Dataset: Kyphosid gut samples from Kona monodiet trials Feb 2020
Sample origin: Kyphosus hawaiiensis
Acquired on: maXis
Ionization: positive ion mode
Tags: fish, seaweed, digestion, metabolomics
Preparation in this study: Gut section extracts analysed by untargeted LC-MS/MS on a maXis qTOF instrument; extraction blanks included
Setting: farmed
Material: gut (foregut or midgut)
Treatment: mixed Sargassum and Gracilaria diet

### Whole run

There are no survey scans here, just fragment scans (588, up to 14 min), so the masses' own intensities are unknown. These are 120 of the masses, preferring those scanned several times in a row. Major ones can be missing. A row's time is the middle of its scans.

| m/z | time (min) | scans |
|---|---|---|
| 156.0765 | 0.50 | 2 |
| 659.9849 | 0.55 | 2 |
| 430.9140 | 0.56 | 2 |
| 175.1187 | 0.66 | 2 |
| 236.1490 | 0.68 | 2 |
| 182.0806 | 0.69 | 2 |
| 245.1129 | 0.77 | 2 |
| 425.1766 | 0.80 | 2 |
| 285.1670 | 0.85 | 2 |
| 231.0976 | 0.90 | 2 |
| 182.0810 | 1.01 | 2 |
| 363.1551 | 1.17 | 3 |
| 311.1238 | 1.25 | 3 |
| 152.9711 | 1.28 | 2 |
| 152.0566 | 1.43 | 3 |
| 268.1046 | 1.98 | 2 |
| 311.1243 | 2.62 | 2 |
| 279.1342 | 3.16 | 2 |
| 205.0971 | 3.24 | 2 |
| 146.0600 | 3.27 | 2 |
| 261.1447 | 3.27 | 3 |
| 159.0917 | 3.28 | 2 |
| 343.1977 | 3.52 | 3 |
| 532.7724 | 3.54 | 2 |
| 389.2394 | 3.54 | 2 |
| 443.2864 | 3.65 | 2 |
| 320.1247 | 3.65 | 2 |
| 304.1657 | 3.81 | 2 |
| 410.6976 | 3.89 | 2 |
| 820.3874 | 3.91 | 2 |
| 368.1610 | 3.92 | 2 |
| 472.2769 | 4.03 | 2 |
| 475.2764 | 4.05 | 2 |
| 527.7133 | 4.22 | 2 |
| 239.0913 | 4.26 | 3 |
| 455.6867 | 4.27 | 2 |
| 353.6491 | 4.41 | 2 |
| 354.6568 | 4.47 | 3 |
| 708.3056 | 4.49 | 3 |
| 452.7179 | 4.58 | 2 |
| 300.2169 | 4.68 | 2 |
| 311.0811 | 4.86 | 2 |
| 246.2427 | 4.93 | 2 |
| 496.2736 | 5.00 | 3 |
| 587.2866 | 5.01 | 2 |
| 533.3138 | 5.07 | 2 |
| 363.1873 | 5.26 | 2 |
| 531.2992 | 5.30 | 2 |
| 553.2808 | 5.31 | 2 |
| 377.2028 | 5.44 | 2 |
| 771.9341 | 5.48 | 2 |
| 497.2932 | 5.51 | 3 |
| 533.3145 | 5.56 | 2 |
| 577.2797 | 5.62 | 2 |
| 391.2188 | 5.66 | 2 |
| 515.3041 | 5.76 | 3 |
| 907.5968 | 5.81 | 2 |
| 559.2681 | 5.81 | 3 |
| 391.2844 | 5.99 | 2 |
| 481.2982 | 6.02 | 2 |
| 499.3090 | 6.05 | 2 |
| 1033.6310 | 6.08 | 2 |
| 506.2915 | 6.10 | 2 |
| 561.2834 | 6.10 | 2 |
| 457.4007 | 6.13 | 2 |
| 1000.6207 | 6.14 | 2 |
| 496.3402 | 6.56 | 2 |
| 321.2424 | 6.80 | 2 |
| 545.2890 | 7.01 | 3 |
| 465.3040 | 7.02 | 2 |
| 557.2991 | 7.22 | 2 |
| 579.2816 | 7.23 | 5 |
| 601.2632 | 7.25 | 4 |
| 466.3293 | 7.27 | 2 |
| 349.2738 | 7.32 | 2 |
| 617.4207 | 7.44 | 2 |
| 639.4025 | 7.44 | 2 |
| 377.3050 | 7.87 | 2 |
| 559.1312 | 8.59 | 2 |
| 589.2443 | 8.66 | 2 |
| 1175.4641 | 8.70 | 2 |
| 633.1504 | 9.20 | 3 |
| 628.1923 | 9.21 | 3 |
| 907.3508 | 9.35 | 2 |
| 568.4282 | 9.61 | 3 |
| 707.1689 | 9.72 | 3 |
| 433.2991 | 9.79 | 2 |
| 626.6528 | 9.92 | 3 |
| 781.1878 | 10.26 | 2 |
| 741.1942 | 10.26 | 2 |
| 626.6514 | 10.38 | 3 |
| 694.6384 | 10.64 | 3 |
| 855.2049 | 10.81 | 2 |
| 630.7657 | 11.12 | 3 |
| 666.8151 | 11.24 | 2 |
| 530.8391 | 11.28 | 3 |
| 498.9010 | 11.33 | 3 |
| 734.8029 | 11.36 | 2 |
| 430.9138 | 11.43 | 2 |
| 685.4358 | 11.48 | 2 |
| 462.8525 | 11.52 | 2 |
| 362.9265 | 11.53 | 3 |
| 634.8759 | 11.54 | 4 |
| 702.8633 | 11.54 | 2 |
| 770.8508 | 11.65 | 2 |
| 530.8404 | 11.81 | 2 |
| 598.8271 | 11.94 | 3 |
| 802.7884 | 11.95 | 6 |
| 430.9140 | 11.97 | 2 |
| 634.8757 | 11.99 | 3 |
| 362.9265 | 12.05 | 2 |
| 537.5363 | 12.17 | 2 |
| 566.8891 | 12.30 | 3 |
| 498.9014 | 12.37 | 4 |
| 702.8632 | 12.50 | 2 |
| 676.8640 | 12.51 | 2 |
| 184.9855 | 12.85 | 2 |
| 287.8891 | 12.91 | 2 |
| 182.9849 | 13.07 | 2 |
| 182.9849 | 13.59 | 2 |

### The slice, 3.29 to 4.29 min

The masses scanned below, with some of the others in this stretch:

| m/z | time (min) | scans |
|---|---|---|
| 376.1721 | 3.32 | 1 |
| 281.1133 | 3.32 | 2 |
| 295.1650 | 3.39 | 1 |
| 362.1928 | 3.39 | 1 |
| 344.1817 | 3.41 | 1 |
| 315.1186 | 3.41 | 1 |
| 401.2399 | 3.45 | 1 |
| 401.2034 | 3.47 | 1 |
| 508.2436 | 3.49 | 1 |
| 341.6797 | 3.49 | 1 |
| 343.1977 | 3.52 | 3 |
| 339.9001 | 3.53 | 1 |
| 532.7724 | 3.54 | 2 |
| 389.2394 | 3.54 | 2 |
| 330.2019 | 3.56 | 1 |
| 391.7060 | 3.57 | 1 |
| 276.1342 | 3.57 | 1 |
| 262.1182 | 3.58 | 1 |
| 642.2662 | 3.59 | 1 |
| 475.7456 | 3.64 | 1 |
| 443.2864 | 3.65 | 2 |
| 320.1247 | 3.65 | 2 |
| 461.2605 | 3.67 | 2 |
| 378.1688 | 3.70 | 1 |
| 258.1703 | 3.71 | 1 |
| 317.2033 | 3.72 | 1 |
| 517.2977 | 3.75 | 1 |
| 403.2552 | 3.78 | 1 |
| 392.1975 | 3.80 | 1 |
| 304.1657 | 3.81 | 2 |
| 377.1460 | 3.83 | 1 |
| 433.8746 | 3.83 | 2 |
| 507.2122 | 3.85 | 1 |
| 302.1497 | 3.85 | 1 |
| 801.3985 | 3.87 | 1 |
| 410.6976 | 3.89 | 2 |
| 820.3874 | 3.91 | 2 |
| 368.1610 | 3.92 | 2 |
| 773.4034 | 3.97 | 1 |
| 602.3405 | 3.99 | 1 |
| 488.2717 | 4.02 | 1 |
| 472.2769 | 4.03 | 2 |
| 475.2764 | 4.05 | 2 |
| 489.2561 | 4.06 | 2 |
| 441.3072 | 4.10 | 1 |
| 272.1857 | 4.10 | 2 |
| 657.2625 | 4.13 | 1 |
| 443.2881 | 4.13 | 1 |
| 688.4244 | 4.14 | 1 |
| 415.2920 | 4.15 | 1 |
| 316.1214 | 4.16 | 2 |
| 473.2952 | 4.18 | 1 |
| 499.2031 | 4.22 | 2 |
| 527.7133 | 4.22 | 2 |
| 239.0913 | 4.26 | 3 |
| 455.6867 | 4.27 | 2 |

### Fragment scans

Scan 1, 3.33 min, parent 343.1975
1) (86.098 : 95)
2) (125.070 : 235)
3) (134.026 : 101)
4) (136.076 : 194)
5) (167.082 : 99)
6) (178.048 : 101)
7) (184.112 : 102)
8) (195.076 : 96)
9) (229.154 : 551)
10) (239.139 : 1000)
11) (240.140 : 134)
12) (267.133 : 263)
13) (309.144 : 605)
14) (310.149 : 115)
Likely formula C15H26N4O5 ([M+H]+, ion C15H27N4O5+).
Peak assignments:
- 267.133 = C13H19N2O4+
- 239.139 = C12H19N2O3+
- 229.154 = C11H21N2O3+
- 195.076 = C9H11N2O3+
- 184.112 = C13H14N+
- 178.048 = C7H6N4O2+•
- 167.082 = C8H11N2O2+
- 136.076 = C8H10NO+
- 125.070 = C6H9N2O+

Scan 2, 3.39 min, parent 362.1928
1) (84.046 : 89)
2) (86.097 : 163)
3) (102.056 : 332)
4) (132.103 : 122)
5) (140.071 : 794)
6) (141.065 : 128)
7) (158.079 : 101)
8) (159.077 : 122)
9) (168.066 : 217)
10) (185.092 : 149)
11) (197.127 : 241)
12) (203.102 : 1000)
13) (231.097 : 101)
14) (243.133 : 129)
Likely formula C15H27N3O7 ([M+H]+, ion C15H28N3O7+).
Chance of each structure for C15H27N3O7 [M+H]+:
- Thr-Glu-Leu, CC(C)CC(NC(=O)C(CCC(=O)O)NC(=O)C(N)C(C)O)C(=O)O 16%
- Thr-Glu-Ile, CCC(C)C(NC(=O)C(CCC(=O)O)NC(=O)C(N)C(C)O)C(=O)O 14%
- not listed 70%
Peak assignments:
- 231.097 = C9H15N2O5+
- 203.102 = C8H15N2O4+
- 197.127 = C10H17N2O2+
- 185.092 = C8H13N2O3+
- 168.066 = C8H10NO3+
- 159.077 = C6H11N2O3+
- 141.065 = C6H9N2O2+
- 140.071 = C7H10NO2+
- 102.056 = C4H8NO2+
- 86.097 = C5H12N+

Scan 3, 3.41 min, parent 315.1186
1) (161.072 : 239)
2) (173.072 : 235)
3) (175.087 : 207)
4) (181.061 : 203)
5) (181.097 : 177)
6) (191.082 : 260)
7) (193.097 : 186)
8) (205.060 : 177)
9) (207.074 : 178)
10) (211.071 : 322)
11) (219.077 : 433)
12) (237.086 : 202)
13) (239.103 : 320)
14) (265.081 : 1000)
Likely formula C13H18N2O7 ([M+H]+, ion C13H19N2O7+). Likely class: Carboxylic acids and derivatives.
Peak assignments:
- 265.081 = C12H13N2O5+
- 239.103 = C11H15N2O4+
- 219.077 = C11H11N2O3+
- 211.071 = C9H11N2O4+
- 193.097 = C10H13N2O2+
- 191.082 = C10H11N2O2+
- 181.097 = C9H13N2O2+
- 181.061 = C8H9N2O3+
- 175.087 = C10H11N2O+
- 161.072 = C9H9N2O+

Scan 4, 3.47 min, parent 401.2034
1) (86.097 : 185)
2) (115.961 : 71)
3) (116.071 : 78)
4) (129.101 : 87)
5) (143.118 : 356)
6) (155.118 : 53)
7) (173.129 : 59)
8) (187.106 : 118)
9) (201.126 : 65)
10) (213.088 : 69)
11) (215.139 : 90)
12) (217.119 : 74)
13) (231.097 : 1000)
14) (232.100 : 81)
Ion formula probably C17H29N4O7+.
Chance of each structure for C17H28N4O7 [M+H]+:
- Ala-Val-Asp-Pro, CC(N)C(=O)NC(C(=O)NC(CC(=O)O)C(=O)N1CCCC1C(=O)O)C(C)C 8%
- CCC(C)C(NC(=O)CN)C(=O)N1CCCC1C(=O)NC(CC(=O)O)C(=O)O (in silico) 4%
- not listed 88%
Peak assignments:
- 231.097 = C9H15N2O5+
- 217.119 = C9H17N2O4+
- 215.139 = C10H19N2O3+
- 213.088 = C9H13N2O4+
- 173.129 = C8H17N2O2+
- 155.118 = C8H15N2O+
- 143.118 = C7H15N2O+
- 129.101 = C6H13N2O+
- 116.071 = C5H10NO2+
- 86.097 = C5H12N+

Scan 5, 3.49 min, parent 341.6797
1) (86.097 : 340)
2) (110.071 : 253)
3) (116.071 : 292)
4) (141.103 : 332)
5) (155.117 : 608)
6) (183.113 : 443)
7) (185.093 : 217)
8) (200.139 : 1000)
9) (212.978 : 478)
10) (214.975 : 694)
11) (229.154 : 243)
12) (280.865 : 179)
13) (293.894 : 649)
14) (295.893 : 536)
Small ions: 141.103 C7H13N2O+, 116.071 C5H10NO2+, 110.071 C5H8N3+, 86.097 C5H12N+. Often a marker: 110.071 (histidine immonium), 86.097 (leucine or isoleucine immonium); isomers are possible.

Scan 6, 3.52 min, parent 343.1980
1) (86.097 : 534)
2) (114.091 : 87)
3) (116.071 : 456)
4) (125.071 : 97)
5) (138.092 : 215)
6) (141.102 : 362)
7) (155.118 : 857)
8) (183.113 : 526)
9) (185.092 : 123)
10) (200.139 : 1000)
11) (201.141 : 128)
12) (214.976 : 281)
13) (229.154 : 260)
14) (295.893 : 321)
Likely formula C15H26N4O5 ([M+H]+, ion C15H27N4O5+).
Chance of each structure for C15H26N4O5 [M+H]+:
- Asn-Ile-Pro, CCC(C)C(NC(=O)C(N)CC(N)=O)C(=O)N1CCCC1C(=O)O 15%
- Asn-Leu-Pro, CC(C)CC(NC(=O)C(N)CC(N)=O)C(=O)N1CCCC1C(=O)O 3%
- not listed 82%
Peak assignments:
- 229.154 = C11H21N2O3+
- 200.139 = C9H18N3O2+
- 185.092 = C8H13N2O3+
- 183.113 = C9H15N2O2+
- 155.118 = C8H15N2O+
- 141.102 = C7H13N2O+
- 138.092 = C8H12NO+
- 125.071 = C6H9N2O+
- 116.071 = C5H10NO2+
- 114.091 = C6H12NO+
- 86.097 = C5H12N+

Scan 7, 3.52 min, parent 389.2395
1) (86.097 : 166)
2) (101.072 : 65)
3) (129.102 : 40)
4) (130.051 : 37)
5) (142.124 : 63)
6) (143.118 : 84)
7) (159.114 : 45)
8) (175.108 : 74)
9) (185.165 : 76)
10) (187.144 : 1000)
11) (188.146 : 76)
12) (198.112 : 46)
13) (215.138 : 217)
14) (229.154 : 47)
Likely formula C17H32N4O6 ([M+H]+, ion C17H33N4O6+).
Peak assignments:
- 229.154 = C11H21N2O3+
- 215.138 = C10H19N2O3+
- 198.112 = C10H16NO3+
- 187.144 = C9H19N2O2+
- 185.165 = C10H21N2O+
- 175.108 = C7H15N2O3+
- 159.114 = C7H15N2O2+
- 143.118 = C7H15N2O+
- 129.102 = C6H13N2O+
- 101.072 = C4H9N2O+
- 86.097 = C5H12N+

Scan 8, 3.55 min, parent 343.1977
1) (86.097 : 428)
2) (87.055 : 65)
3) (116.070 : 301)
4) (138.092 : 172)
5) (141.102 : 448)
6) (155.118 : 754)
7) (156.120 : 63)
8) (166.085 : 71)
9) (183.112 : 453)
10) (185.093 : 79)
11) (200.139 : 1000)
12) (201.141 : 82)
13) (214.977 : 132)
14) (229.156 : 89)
Likely formula C15H26N4O5 ([M+H]+, ion C15H27N4O5+).
Chance of each structure for C15H26N4O5 [M+H]+:
- Asn-Ile-Pro, CCC(C)C(NC(=O)C(N)CC(N)=O)C(=O)N1CCCC1C(=O)O 15%
- Asn-Leu-Pro, CC(C)CC(NC(=O)C(N)CC(N)=O)C(=O)N1CCCC1C(=O)O 3%
- not listed 82%
Peak assignments:
- 200.139 = C9H18N3O2+
- 185.093 = C8H13N2O3+
- 183.112 = C9H15N2O2+
- 155.118 = C8H15N2O+
- 141.102 = C7H13N2O+
- 138.092 = C8H12NO+
- 116.070 = C5H10NO2+
- 87.055 = C3H7N2O+
- 86.097 = C5H12N+

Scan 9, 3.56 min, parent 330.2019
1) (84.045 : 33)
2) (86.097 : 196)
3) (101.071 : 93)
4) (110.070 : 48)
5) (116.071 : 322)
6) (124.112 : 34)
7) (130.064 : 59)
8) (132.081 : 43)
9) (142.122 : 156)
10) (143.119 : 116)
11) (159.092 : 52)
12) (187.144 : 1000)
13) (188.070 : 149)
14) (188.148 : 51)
Likely formula C15H27N3O5 ([M+H]+, ion C15H28N3O5+).
Chance of each structure for C15H27N3O5 [M+H]+:
- Thr-Ile-Pro, CCC(C)C(NC(=O)C(N)C(C)O)C(=O)N1CCCC1C(=O)O 11%
- Thr-Leu-Pro, CC(C)CC(NC(=O)C(N)C(C)O)C(=O)N1CCCC1C(=O)O 5%
- not listed 84%
Peak assignments:
- 187.144 = C9H19N2O2+
- 159.092 = C10H11N2+
- 143.119 = C7H15N2O+
- 142.122 = C8H16NO+
- 132.081 = C9H10N+
- 130.064 = C9H8N+
- 116.071 = C5H10NO2+
- 101.071 = C4H9N2O+
- 86.097 = C5H12N+

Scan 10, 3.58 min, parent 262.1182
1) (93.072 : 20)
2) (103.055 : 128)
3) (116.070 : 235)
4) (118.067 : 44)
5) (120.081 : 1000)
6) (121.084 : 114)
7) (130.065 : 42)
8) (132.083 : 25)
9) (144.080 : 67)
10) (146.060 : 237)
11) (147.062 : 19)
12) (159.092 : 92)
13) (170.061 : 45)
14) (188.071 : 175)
Likely formula C13H15N3O3 ([M+H]+, ion C13H16N3O3+).
Chance of each structure for C13H15N3O3 [M+H]+:
- Glycyl-tryptophan, NCC(=O)NC(Cc1c[nH]c2ccccc12)C(=O)O 36%
- not listed 64%
Peak assignments:
- 188.071 = C11H10NO2+
- 159.092 = C10H11N2+
- 146.060 = C9H8NO+
- 144.080 = C10H10N+
- 130.065 = C9H8N+
- 120.081 = C8H10N+
- 116.070 = C5H10NO2+
- 103.055 = C8H7+

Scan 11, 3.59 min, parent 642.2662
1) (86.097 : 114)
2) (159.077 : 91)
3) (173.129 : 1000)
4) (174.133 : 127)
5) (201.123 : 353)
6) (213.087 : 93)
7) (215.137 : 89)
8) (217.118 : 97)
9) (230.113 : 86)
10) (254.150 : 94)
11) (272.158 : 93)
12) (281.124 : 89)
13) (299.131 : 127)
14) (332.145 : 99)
Small ions: 173.129 C8H17N2O2+, 159.077 C6H11N2O3+, 86.097 C5H12N+.

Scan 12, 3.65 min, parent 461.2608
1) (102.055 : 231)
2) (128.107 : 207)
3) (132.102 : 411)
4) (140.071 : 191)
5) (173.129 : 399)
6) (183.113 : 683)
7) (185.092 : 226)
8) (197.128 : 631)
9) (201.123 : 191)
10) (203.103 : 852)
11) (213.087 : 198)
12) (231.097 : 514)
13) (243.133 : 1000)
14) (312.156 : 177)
Likely formula C20H36N4O8 ([M+H]+, ion C20H37N4O8+).
Chance of each structure for C20H36N4O8 [M+H]+:
- CC(C)CC(NC(=O)C(CCC(=O)O)NC(=O)C(NC(=O)C(N)C(C)C)C(C)O)C(=O)O (in silico) 9%
- CCC(C)C(NC(=O)C(CCC(=O)O)NC(=O)C(NC(=O)C(N)C(C)C)C(C)O)C(=O)O (in silico) 6%
- not listed 85%
Peak assignments:
- 312.156 = C14H22N3O5+
- 243.133 = C11H19N2O4+
- 231.097 = C9H15N2O5+
- 213.087 = C9H13N2O4+
- 203.103 = C8H15N2O4+
- 201.123 = C9H17N2O3+
- 197.128 = C10H17N2O2+
- 185.092 = C8H13N2O3+
- 183.113 = C9H15N2O2+
- 173.129 = C8H17N2O2+
- 140.071 = C7H10NO2+
- 132.102 = C6H14NO2+
- 128.107 = C7H14NO+
- 102.055 = C4H8NO2+

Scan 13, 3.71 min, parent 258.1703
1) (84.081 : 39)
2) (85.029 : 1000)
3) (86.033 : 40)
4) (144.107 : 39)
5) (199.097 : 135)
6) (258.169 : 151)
Ion formula C13H24NO4+; adduct and structure open.
Peak assignments:
- 258.169 = C13H24NO4+ (precursor)
- 199.097 = C10H15O4+
- 85.029 = C4H5O2+

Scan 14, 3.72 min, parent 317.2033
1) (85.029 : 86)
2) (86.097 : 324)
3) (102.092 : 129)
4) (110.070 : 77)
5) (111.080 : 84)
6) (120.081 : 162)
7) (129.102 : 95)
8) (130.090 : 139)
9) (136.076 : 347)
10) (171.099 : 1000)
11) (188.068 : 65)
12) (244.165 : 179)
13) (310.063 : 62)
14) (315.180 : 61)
Small ions: 120.081 C8H10N+, 102.092 C5H12NO+. Often a marker: 120.081 (phenylalanine immonium); isomers are possible.

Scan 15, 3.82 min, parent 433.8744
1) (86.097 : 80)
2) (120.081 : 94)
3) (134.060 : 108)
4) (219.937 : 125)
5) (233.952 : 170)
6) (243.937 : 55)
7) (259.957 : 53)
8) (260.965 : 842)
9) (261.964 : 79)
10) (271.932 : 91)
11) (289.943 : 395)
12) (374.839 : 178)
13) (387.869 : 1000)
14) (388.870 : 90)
Ion formula C14H10BrClNO2S3+; adduct and structure open. Likely class: Carboxylic acids and derivatives.
Peak assignments:
- 387.869 = C13H8BrClNS3+
- 134.060 = C8H8NO+

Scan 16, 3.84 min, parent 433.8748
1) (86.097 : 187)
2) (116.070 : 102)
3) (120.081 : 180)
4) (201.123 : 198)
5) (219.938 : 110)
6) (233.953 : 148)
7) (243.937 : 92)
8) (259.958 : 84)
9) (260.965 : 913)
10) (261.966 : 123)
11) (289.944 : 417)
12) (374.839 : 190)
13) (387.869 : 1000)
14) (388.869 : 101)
Ion formula C14H10BrClNO2S3+; adduct and structure open.
Peak assignments:
- 387.869 = C13H8BrClNS3+

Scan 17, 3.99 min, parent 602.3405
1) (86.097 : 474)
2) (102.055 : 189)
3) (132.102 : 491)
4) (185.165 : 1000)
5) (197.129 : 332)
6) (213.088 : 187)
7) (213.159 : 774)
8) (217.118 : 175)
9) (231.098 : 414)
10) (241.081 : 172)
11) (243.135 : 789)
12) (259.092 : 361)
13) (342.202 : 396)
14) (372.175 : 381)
Likely formula C27H47N5O10 ([M+H]+, ion C27H48N5O10+).
Peak assignments:
- 372.175 = C16H26N3O7+
- 342.202 = C16H28N3O5+
- 259.092 = C10H15N2O6+
- 243.135 = C11H19N2O4+
- 241.081 = C8H11N5O4+•
- 231.098 = C9H15N2O5+
- 217.118 = C9H17N2O4+
- 213.159 = C11H21N2O2+
- 213.088 = C9H13N2O4+
- 185.165 = C10H21N2O+
- 132.102 = C6H14NO2+
- 102.055 = C4H8NO2+
- 86.097 = C5H12N+

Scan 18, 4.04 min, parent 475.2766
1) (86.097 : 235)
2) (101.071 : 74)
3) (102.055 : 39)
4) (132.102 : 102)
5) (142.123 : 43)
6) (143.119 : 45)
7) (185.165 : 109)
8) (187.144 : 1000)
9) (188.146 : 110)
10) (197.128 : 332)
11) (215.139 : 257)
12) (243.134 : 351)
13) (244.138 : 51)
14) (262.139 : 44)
Likely formula C21H38N4O8 ([M+H]+, ion C21H39N4O8+).
Peak assignments:
- 262.139 = C10H20N3O5+
- 243.134 = C11H19N2O4+
- 215.139 = C10H19N2O3+
- 197.128 = C10H17N2O2+
- 187.144 = C9H19N2O2+
- 185.165 = C10H21N2O+
- 143.119 = C7H15N2O+
- 142.123 = C8H16NO+
- 132.102 = C6H14NO2+
- 101.071 = C4H9N2O+
- 86.097 = C5H12N+

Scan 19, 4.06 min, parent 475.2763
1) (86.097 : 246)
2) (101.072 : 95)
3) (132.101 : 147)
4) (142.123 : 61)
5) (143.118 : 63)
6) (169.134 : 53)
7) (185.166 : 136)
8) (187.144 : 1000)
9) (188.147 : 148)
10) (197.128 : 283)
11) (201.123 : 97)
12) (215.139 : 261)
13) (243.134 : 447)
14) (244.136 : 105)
Likely formula C21H38N4O8 ([M+H]+, ion C21H39N4O8+).
Peak assignments:
- 243.134 = C11H19N2O4+
- 215.139 = C10H19N2O3+
- 201.123 = C9H17N2O3+
- 197.128 = C10H17N2O2+
- 187.144 = C9H19N2O2+
- 185.166 = C10H21N2O+
- 169.134 = C9H17N2O+
- 143.118 = C7H15N2O+
- 142.123 = C8H16NO+
- 132.101 = C6H14NO2+
- 86.097 = C5H12N+

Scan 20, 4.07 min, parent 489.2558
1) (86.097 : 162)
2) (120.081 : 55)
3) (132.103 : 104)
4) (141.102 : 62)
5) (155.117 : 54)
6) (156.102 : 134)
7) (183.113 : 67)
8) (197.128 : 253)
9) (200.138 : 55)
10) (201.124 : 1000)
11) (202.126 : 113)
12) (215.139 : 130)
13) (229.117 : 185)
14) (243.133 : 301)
Ion formula C21H37N4O9+; adduct and structure open.
Peak assignments:
- 215.139 = C10H19N2O3+
- 201.124 = C9H17N2O3+
- 197.128 = C10H17N2O2+
- 183.113 = C9H15N2O2+
- 156.102 = C8H14NO2+
- 155.117 = C8H15N2O+
- 141.102 = C7H13N2O+
- 132.103 = C6H14NO2+
- 120.081 = C8H10N+
- 86.097 = C5H12N+

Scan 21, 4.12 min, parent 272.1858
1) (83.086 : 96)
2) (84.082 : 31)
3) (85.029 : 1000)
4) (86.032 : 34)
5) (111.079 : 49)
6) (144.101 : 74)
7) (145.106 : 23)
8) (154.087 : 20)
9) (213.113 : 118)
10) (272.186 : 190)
CAR 7:1, C14H25NO4, [M+H]+; acylcarnitine by its class-specific fragments.
Peak assignments:
- 272.186 = C14H26NO4+ (precursor)
- 213.113 = C11H17O4+
- 111.079 = C7H11O+
- 85.029 = C4H5O2+
- 83.086 = C6H11+

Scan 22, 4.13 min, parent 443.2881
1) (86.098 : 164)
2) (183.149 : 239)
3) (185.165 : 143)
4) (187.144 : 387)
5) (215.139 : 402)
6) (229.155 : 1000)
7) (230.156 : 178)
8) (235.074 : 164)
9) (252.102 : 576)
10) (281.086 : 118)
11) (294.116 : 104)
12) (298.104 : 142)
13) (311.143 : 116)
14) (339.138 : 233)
Likely formula C21H38N4O6 ([M+H]+, ion C21H39N4O6+).
Peak assignments:
- 229.155 = C11H21N2O3+
- 215.139 = C10H19N2O3+
- 187.144 = C9H19N2O2+
- 185.165 = C10H21N2O+
- 183.149 = C10H19N2O+

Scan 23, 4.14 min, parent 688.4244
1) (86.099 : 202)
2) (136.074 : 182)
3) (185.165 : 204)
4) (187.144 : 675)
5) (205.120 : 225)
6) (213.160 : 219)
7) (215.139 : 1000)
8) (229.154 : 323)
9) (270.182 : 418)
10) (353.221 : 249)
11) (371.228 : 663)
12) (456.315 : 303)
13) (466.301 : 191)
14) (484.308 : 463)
Likely formula C31H57N7O10 ([M+H]+, ion C31H58N7O10+).
Peak assignments:
- 484.308 = C18H42N7O8+
- 466.301 = C22H44NO9+
- 456.315 = C17H42N7O7+
- 215.139 = C10H19N2O3+
- 213.160 = C11H21N2O2+
- 205.120 = C9H13N6+
- 187.144 = C9H19N2O2+
- 185.165 = C10H21N2O+
- 136.074 = C6H8N4+•

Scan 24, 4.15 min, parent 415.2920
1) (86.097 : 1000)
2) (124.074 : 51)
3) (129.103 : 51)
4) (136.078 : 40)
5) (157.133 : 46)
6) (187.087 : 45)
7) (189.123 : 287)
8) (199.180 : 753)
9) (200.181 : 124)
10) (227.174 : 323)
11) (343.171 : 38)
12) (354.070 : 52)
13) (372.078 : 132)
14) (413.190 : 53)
Likely formula C20H38N4O5 ([M+H]+, ion C20H39N4O5+).
Peak assignments:
- 199.180 = C11H23N2O+
- 189.123 = C8H17N2O3+
- 187.087 = C11H11N2O+
- 157.133 = C8H17N2O+
- 129.103 = C6H13N2O+
- 86.097 = C5H12N+

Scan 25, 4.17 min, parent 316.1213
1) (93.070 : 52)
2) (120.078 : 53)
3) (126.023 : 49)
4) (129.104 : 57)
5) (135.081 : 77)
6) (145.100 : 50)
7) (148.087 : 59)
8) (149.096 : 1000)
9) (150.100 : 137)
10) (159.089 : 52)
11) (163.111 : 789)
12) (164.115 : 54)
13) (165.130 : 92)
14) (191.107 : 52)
Ion formula C14H22NO5S+; adduct and structure open.
Peak assignments:
- 191.107 = C12H15O2+
- 163.111 = C11H15O+
- 149.096 = C10H13O+
- 145.100 = C11H13+
- 135.081 = C9H11O+
- 93.070 = C7H9+

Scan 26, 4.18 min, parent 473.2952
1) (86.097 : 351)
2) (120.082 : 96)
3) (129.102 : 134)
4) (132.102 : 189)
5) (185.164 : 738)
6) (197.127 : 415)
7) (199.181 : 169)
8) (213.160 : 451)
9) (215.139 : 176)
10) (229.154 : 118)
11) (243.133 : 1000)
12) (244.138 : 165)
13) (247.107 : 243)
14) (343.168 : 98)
Likely formula C22H40N4O7 ([M+H]+, ion C22H41N4O7+).
Peak assignments:
- 247.107 = C13H15N2O3+
- 243.133 = C11H19N2O4+
- 229.154 = C11H21N2O3+
- 215.139 = C10H19N2O3+
- 213.160 = C11H21N2O2+
- 199.181 = C11H23N2O+
- 185.164 = C10H21N2O+
- 132.102 = C6H14NO2+
- 129.102 = C6H13N2O+
- 86.097 = C5H12N+

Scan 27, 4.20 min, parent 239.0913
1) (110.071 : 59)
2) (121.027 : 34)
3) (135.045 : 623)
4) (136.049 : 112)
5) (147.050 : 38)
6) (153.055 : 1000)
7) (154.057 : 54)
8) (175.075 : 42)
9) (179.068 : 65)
Likely formula C12H14O5 ([M+H]+, ion C12H15O5+).
Peak assignments:
- 175.075 = C11H11O2+
- 153.055 = C8H9O3+
- 135.045 = C8H7O2+

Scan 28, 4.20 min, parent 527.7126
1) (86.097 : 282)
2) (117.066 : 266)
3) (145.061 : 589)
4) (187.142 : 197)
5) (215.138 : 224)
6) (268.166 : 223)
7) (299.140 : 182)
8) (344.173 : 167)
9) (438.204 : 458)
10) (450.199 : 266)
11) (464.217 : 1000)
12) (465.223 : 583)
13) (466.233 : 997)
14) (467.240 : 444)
Small ions: 145.061 C5H9N2O3+, 117.066 C4H9N2O2+, 86.097 C5H12N+. Often a marker: 86.097 (leucine or isoleucine immonium); isomers are possible.

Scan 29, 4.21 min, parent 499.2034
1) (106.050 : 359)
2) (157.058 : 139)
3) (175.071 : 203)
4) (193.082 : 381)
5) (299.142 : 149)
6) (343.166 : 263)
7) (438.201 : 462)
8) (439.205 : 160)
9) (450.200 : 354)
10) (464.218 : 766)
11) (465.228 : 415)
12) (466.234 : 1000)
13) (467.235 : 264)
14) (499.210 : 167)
No annotation.

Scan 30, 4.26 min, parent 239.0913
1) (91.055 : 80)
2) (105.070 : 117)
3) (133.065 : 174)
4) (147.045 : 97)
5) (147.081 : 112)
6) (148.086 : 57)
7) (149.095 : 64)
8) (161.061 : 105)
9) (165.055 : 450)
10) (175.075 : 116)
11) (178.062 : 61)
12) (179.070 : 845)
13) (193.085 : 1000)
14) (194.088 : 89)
Likely formula C12H14O5 ([M+H]+, ion C12H15O5+).
Chance of each structure for C12H14O5 [M+H]+:
- 3-carboxy-4-methyl-5-propylene-2-furanpropanoic acid, CC=Cc1oc(CCC(=O)O)c(C(=O)O)c1C 40%
- 3,4-dimethyl-5-carboxyethyl-2-furanacrylic acid, Cc1c(C=CC(=O)O)oc(CCC(=O)O)c1C 5%
- not listed 55%
Peak assignments:
- 193.085 = C11H13O3+
- 179.070 = C10H11O3+
- 175.075 = C11H11O2+
- 165.055 = C9H9O3+
- 161.061 = C10H9O2+
- 149.095 = C10H13O+
- 147.081 = C10H11O+
- 147.045 = C9H7O2+
- 133.065 = C9H9O+
- 105.070 = C8H9+
- 91.055 = C7H7+

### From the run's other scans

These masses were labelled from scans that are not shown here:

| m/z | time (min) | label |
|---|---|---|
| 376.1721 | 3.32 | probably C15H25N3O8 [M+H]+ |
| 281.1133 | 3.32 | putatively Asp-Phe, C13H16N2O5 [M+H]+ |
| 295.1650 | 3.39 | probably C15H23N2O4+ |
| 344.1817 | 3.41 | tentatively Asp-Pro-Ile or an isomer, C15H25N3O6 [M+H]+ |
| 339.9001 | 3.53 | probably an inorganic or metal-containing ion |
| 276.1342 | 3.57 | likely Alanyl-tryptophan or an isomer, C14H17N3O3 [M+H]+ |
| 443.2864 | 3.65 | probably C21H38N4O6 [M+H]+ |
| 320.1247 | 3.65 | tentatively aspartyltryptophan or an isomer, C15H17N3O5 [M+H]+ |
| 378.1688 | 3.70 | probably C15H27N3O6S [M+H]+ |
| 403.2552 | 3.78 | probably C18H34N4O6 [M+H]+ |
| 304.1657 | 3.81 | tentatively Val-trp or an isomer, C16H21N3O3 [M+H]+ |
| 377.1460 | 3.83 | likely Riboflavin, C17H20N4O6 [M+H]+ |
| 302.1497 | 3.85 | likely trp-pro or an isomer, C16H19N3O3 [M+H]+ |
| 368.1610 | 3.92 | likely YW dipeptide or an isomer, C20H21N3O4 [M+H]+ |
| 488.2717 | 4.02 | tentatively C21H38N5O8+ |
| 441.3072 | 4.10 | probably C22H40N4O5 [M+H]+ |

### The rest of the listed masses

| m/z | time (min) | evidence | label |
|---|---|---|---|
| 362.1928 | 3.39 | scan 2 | probably C15H27N3O7 [M+H]+ |
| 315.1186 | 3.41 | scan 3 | probably C13H18N2O7 [M+H]+ |
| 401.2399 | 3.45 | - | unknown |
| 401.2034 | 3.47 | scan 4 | tentatively C17H29N4O7+ |
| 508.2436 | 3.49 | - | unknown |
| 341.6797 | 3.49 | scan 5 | unknown |
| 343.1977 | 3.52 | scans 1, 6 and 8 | probably C15H26N4O5 [M+H]+ |
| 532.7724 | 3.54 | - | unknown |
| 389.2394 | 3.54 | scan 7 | probably C17H32N4O6 [M+H]+ |
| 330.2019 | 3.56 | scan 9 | probably C15H27N3O5 [M+H]+ |
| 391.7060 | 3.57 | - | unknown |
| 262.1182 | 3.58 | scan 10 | probably C13H15N3O3 [M+H]+ |
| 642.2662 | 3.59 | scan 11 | unknown |
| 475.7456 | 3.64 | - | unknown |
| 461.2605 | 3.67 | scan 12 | probably C20H36N4O8 [M+H]+ |
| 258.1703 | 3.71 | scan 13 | C13H24NO4+ |
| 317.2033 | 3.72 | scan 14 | unknown |
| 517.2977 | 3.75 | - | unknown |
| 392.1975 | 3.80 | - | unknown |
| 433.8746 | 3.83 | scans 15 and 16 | C14H10BrClNO2S3+ |
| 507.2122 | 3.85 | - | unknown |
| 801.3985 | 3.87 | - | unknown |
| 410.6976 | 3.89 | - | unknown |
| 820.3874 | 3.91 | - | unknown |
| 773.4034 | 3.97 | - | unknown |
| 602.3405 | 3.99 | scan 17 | probably C27H47N5O10 [M+H]+ |
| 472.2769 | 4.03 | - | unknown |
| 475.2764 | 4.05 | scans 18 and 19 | probably C21H38N4O8 [M+H]+ |
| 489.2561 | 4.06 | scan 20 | C21H37N4O9+ |
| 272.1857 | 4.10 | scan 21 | CAR 7:1, C14H25NO4 [M+H]+ |
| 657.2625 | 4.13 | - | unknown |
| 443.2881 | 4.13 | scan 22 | probably C21H38N4O6 [M+H]+ |
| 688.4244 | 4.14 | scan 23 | probably C31H57N7O10 [M+H]+ |
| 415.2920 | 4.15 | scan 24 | probably C20H38N4O5 [M+H]+ |
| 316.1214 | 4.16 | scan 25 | C14H22NO5S+ |
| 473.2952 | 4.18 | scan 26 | probably C22H40N4O7 [M+H]+ |
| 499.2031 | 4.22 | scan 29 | unknown |
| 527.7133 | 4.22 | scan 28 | unknown |
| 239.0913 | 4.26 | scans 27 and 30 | probably C12H14O5 [M+H]+ |
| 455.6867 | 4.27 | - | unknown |